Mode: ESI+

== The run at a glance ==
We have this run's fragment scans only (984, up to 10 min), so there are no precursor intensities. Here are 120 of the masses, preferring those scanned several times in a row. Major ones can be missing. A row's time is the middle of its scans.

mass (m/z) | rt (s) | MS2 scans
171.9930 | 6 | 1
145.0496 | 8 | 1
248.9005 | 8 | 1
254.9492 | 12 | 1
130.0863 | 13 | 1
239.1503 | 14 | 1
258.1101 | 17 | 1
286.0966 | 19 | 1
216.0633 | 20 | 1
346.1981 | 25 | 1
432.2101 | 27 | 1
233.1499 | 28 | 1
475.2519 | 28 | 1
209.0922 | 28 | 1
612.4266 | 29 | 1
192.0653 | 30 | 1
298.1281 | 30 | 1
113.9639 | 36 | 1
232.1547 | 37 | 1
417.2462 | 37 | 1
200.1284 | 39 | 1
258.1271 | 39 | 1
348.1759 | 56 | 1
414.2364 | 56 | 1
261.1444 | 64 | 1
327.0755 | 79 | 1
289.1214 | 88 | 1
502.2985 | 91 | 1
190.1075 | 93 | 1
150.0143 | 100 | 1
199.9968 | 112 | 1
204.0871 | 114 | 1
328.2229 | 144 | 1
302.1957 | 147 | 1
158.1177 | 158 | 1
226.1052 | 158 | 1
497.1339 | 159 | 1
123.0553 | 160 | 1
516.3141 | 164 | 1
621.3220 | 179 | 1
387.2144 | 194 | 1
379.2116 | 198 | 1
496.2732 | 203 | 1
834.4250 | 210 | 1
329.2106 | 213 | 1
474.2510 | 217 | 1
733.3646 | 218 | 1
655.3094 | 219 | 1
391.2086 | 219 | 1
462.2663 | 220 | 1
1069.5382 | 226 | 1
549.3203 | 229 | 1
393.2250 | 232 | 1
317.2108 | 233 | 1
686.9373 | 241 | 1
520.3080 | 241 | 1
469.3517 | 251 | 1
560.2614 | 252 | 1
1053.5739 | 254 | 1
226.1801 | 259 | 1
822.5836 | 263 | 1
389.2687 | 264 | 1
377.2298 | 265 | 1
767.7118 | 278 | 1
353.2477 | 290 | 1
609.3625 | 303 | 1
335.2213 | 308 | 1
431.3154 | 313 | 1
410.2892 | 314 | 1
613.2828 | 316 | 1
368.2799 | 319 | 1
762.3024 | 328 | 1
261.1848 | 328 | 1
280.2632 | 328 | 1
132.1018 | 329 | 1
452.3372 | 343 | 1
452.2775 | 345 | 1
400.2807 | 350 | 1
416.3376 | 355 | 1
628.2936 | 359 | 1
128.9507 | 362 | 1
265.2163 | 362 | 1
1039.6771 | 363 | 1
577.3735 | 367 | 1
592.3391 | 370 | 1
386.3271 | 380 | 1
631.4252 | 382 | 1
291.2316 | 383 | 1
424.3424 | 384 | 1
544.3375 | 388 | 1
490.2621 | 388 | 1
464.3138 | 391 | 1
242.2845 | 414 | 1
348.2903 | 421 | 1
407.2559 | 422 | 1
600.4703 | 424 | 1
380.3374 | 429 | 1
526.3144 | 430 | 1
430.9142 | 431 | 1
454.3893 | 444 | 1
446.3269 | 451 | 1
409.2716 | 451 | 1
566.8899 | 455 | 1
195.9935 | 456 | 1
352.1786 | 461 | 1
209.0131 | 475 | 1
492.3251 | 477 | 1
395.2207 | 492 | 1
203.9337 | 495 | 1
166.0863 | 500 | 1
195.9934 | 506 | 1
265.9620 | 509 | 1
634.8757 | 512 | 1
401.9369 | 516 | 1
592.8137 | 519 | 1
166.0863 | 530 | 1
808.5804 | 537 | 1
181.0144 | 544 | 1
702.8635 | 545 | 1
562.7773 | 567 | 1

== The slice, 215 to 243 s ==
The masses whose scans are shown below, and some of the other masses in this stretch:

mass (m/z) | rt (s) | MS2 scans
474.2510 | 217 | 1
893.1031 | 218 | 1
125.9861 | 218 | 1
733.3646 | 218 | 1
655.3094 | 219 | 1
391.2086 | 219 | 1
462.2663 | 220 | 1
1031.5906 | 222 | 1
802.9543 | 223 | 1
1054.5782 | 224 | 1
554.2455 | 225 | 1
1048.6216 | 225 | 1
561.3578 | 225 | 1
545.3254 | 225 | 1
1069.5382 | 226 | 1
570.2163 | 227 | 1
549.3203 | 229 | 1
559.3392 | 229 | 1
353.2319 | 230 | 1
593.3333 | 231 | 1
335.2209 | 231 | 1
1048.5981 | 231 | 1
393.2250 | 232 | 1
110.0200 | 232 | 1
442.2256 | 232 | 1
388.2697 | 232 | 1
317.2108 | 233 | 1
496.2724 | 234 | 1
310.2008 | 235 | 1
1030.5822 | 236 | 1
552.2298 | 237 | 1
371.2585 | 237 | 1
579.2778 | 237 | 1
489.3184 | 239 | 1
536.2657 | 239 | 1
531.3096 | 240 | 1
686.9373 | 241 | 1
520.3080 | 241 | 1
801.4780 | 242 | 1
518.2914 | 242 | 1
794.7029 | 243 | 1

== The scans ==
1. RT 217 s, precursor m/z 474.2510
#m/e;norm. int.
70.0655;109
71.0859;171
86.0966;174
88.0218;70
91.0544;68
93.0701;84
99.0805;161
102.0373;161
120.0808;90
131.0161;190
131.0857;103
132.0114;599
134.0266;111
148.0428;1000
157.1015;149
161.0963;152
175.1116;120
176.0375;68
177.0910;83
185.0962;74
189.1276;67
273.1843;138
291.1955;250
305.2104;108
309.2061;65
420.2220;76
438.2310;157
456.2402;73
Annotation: C23H40NO7S+; most likely C23H39NO7S as [M+H]+. No structure assigned.

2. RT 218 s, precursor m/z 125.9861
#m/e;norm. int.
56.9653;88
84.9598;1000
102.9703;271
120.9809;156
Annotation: Reads as calcium adduct ion (CaC3H4NO2+).

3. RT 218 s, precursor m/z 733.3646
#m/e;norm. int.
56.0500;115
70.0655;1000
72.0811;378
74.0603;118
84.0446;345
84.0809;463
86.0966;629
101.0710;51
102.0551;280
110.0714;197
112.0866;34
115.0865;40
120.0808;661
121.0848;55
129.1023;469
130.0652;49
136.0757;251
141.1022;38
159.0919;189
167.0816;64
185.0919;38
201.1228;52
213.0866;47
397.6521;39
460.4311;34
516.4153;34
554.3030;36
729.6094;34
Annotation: Small ions: 129.1023 C6H13N2O+, 120.0808 C8H10N+, 86.0966 C5H12N+, 84.0809 C5H10N+, 70.0655 C4H8N+. Commonly read as 120.0808 (phenylalanine immonium), 86.0966 (leucine or isoleucine immonium), 84.0809 (lysine or pipecolate immonium), though other structures fit.

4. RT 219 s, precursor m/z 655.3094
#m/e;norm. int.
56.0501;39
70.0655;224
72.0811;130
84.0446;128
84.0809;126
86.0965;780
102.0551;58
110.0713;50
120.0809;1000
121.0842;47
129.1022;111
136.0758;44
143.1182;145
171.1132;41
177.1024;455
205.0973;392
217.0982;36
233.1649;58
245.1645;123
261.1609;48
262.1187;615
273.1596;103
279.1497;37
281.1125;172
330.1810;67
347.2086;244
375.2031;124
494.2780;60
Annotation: Tentatively CC(C)CC(NC(=O)CNC(=O)C(Cc1ccccc1)NC(=O)CN)C(=O)NC(Cc1ccccc1)C(=O)NC(CC(=O)O)C(=O)O or a related isomer (C32H42N6O9, [M+H]+). Class: Polypeptides.
Chance of each structure for C32H42N6O9 [M+H]+:
  CC(C)CC(NC(=O)CNC(=O)C(Cc1ccccc1)NC(=O)CN)C(=O)NC(Cc1ccccc1)C(=O)NC(CC(=O)O)C(=O)O (0.35)
  CCC(C)C(NC(=O)CNC(=O)C(Cc1ccccc1)NC(=O)CN)C(=O)NC(Cc1ccccc1)C(=O)NC(CC(=O)O)C(=O)O (in silico) (0.03)
  not listed (0.62)

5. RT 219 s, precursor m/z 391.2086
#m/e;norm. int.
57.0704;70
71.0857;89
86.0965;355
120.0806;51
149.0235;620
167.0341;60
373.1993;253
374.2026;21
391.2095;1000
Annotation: Neutral losses: H2O to 373.1993. Small ions: 120.0806 C8H10N+, 86.0965 C5H12N+, 71.0857 C5H11+, 57.0704 C4H9+. Commonly read as 86.0965 (leucine or isoleucine immonium), though other structures fit.

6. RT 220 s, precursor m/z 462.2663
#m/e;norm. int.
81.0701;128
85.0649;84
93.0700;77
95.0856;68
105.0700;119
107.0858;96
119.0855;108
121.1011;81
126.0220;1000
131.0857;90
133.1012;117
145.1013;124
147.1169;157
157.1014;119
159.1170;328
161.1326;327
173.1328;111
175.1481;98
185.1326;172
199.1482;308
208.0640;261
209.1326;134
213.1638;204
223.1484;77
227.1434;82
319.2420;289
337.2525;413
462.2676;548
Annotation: Best ion formula, uncertain: C26H40NO4S+.

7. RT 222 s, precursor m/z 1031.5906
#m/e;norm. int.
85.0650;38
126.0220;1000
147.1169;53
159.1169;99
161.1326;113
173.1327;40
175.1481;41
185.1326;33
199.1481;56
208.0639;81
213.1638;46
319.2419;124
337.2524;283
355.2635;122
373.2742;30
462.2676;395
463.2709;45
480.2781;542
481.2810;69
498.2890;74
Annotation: Fragment formulas: 480.2781 C26H42NO5S+, 462.2676 C26H40NO4S+, 355.2635 C24H35O2+, 161.1326 C12H17+, 159.1169 C12H15+, 126.0220 C2H8NO3S+. Ion formula C52H91N2O14S2+; adduct and structure open. Class: Steroids and steroid derivatives.

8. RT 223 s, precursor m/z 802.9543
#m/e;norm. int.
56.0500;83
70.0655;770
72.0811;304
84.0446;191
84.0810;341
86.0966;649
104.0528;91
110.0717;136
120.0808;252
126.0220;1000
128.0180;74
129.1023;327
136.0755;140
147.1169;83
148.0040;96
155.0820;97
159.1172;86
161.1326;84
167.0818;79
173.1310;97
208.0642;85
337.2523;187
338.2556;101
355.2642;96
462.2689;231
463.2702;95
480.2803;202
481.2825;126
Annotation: Small ions: 129.1023 C6H13N2O+, 86.0966 C5H12N+, 84.0810 C5H10N+, 72.0811 C4H10N+, 70.0655 C4H8N+. Commonly read as 86.0966 (leucine or isoleucine immonium), 84.0810 (lysine or pipecolate immonium), 70.0655 (proline immonium), though other structures fit.

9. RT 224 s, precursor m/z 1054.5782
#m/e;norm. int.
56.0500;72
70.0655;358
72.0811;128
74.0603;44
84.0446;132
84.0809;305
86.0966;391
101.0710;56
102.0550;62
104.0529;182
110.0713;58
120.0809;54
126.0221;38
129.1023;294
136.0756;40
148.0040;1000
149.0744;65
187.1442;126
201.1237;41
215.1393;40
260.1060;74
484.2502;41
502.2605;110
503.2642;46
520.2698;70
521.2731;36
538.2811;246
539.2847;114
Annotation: Ion formula C52H90N2NaO14S2+; adduct and structure open. What was isolated is the M+1 isotope of that ion.

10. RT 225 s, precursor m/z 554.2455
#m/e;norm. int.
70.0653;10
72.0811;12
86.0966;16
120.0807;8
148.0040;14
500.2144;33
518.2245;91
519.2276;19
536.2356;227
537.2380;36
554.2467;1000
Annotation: Neutral losses: H2O to 536.2356, 2 H2O to 518.2245, 3 H2O to 500.2144. Small ions: 86.0966 C5H12N+, 72.0811 C4H10N+.

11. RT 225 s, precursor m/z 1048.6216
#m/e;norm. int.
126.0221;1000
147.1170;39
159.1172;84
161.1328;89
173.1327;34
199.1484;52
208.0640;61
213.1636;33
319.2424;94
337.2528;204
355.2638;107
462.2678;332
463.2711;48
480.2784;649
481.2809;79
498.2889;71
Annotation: Best ion formula, uncertain: C52H94N3O14S2+. This ion alone may not settle the call.

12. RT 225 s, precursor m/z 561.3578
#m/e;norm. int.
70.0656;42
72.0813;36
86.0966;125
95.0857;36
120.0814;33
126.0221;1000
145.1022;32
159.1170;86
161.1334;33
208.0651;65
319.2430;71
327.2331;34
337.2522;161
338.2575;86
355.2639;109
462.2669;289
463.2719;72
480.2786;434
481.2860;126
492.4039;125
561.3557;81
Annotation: Best ion formula, uncertain: C28H53N2O7S+. Class: Steroids and steroid derivatives.
Chance of each structure for C28H49NO7S [M+NH4]+:
  CCC1C(O)C2C3CCC(C(C)CCC(=O)NCCS(=O)(=O)O)C3(C)CC(O)C2C2(C)CCC(O)CC12 (0.10)
  COC1(OC)CCC2(C)C(CC(O)C3C2CCC2(C)C(C(C)CCC(=O)NCCS(=O)(=O)O)CCC32)C1 (in silico) (0.06)
  not listed (0.84)

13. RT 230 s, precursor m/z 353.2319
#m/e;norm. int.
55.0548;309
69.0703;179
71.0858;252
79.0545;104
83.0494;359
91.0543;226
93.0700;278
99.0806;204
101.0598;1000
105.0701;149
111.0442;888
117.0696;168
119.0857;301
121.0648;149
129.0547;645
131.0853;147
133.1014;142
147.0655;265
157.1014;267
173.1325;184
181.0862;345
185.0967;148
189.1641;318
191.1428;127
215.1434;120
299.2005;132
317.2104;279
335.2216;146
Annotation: Fragments: 189.1641 C14H21+, 181.0862 C10H13O3+, 129.0547 C6H9O3+, 111.0442 C6H7O2+, 101.0598 C5H9O2+, 83.0494 C5H7O+. Ion formula C20H33O5+; adduct and structure open.

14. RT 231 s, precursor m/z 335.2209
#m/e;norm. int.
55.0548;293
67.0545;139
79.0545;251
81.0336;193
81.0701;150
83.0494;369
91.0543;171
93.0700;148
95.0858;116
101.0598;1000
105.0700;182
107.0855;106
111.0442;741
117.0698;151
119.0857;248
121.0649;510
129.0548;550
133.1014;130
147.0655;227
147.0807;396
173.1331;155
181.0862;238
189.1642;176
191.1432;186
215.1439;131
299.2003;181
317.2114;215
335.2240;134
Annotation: Fragment formulas: 111.0442 C6H7O2+, 101.0598 C5H9O2+. Level 3: related to the [M+H]+ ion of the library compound, CCC=CCC(O)C=CC1C(O)CC2OC(=CCCCC(=O)O)CC21, with -O (-15.9949 Da). Likely C20H30O4, observed as [M+H]+. Treat the relationship as a lead only.

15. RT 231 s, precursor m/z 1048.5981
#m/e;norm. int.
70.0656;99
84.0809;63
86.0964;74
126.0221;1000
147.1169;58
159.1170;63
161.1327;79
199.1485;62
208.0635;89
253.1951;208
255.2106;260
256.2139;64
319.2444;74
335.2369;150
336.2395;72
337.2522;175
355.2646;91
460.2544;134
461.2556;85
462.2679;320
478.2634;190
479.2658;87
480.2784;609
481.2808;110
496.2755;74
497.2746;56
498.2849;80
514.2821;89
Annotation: Small ions: 161.1327 C12H17+, 159.1170 C12H15+, 86.0964 C5H12N+, 84.0809 C5H10N+, 70.0656 C4H8N+.

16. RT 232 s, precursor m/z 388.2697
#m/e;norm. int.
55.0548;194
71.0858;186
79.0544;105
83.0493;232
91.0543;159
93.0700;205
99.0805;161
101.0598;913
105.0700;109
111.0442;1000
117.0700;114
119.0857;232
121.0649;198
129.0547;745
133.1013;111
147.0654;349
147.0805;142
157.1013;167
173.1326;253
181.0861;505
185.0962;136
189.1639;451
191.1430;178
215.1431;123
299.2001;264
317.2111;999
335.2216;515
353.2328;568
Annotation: Tentatively 6-keto-PGF1a, CCCCCC(O)C=CC1C(O)CC(O)C1CC(=O)CCCCC(=O)O (C20H34O6, [M+NH4]+). Class: Fatty Acyls.
Chance of each structure for C20H34O6 [M+NH4]+:
  6-keto-PGF1a, CCCCCC(O)C=CC1C(O)CC(O)C1CC(=O)CCCCC(=O)O (0.60)
  CCCCCC(O)C=CC1C(O)CC2OC(C(O)CCCC(=O)O)CC21 (0.05)
  CCCCCC=CCC(O)C=CC(O)C1CC(O)C(CCCC(=O)O)O1 (0.04)
  not listed (0.31)

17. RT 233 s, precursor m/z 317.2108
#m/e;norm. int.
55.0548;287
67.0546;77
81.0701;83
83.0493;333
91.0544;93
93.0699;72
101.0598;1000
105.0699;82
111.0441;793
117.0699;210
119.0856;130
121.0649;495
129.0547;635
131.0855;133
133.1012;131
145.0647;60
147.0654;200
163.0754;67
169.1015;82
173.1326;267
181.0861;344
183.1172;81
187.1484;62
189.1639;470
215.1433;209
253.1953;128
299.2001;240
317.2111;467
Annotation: Elutes with scan 14, and the two masses fit one molecule, C20H30O4, as [M+H]+ there and [M+H-H2O]+ here. The ion is then C20H29O3+.

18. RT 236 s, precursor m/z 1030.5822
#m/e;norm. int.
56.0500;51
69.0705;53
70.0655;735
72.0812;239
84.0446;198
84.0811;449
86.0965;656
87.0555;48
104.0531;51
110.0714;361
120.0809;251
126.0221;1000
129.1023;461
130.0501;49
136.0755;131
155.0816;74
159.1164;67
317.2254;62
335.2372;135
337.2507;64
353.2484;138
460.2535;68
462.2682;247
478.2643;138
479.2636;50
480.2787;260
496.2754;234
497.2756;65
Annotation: Small ions: 129.1023 C6H13N2O+, 110.0714 C5H8N3+, 86.0965 C5H12N+, 84.0811 C5H10N+, 70.0655 C4H8N+. Commonly read as 110.0714 (histidine immonium), 86.0965 (leucine or isoleucine immonium), 84.0811 (lysine or pipecolate immonium), though other structures fit.

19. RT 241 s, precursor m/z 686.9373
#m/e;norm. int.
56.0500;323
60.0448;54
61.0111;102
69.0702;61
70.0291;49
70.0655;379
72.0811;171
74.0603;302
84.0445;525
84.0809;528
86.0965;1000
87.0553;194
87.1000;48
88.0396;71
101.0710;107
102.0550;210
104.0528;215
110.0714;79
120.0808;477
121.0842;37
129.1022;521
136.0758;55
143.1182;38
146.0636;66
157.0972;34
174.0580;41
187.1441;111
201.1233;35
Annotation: Small ions: 129.1022 C6H13N2O+, 120.0808 C8H10N+, 86.0965 C5H12N+, 84.0809 C5H10N+, 84.0445 C4H6NO+. Commonly read as 120.0808 (phenylalanine immonium), 86.0965 (leucine or isoleucine immonium), 84.0809 (lysine or pipecolate immonium), though other structures fit.

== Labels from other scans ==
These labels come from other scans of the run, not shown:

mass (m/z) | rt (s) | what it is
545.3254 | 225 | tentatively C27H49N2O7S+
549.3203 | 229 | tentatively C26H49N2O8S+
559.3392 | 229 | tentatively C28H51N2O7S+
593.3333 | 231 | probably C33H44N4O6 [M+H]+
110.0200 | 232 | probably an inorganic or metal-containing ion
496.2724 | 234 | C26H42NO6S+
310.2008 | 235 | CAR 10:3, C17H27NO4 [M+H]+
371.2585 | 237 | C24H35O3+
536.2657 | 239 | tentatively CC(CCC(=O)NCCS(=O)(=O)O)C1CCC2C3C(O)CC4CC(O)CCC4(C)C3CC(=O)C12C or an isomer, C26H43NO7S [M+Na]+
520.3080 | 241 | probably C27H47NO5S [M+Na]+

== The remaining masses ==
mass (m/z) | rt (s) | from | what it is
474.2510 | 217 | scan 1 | probably C23H39NO7S [M+H]+
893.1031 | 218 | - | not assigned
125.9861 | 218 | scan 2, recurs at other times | probably a calcium adduct ion (perhaps background, or a peak's tail)
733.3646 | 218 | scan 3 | not assigned
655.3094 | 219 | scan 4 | tentatively CC(C)CC(NC(=O)CNC(=O)C(Cc1ccccc1)NC(=O)CN)C(=O)NC(Cc1ccccc1)C(=O)NC(CC(=O)O)C(=O)O or an isomer, C32H42N6O9 [M+H]+
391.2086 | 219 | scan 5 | not assigned
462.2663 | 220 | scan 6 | tentatively C26H40NO4S+
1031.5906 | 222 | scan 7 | C52H91N2O14S2+
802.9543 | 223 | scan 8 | not assigned
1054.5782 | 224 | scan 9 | perhaps an isotope peak of C52H90N2NaO14S2+
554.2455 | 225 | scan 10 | not assigned
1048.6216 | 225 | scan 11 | tentatively C52H94N3O14S2+
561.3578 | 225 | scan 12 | tentatively C28H53N2O7S+
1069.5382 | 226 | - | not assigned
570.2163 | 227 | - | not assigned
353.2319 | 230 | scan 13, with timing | probably [M+H-H2O]+ of the molecule that gives 388.2697 (tentatively 6-keto-PGF1a)
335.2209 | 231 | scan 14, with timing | probably [M+H-2H2O]+ of the molecule that gives 388.2697 (tentatively 6-keto-PGF1a)
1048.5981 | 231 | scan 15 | not assigned
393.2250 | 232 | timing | probably [M+Na]+ of the molecule that gives 388.2697 (tentatively 6-keto-PGF1a)
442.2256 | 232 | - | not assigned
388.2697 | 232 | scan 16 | tentatively 6-keto-PGF1a, C20H34O6 [M+NH4]+
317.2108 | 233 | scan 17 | C20H29O3+
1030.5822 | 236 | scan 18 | not assigned
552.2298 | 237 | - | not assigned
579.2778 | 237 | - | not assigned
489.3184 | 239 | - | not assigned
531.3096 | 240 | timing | probably [M+NH4]+ of the molecule that gives 536.2657 (C26H43NO7S)
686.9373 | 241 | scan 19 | not assigned
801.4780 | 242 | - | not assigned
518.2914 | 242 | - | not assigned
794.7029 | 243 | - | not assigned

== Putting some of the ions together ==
- At 232 s, 4 masses probably come from one molecule, tentatively 6-keto-PGF1a (C20H34O6): 388.2697 [M+NH4]+, 393.2250 [M+Na]+, 353.2319 [M+H-H2O]+ and 335.2209 [M+H-2H2O]+.
- At 239 s, 2 masses probably come from one molecule, tentatively CC(CCC(=O)NCCS(=O)(=O)O)C1CCC2C3C(O)CC4CC(O)CCC4(C)C3CC(=O)C12C or an isomer (C26H43NO7S): 536.2657 [M+Na]+ and 531.3096 [M+NH4]+.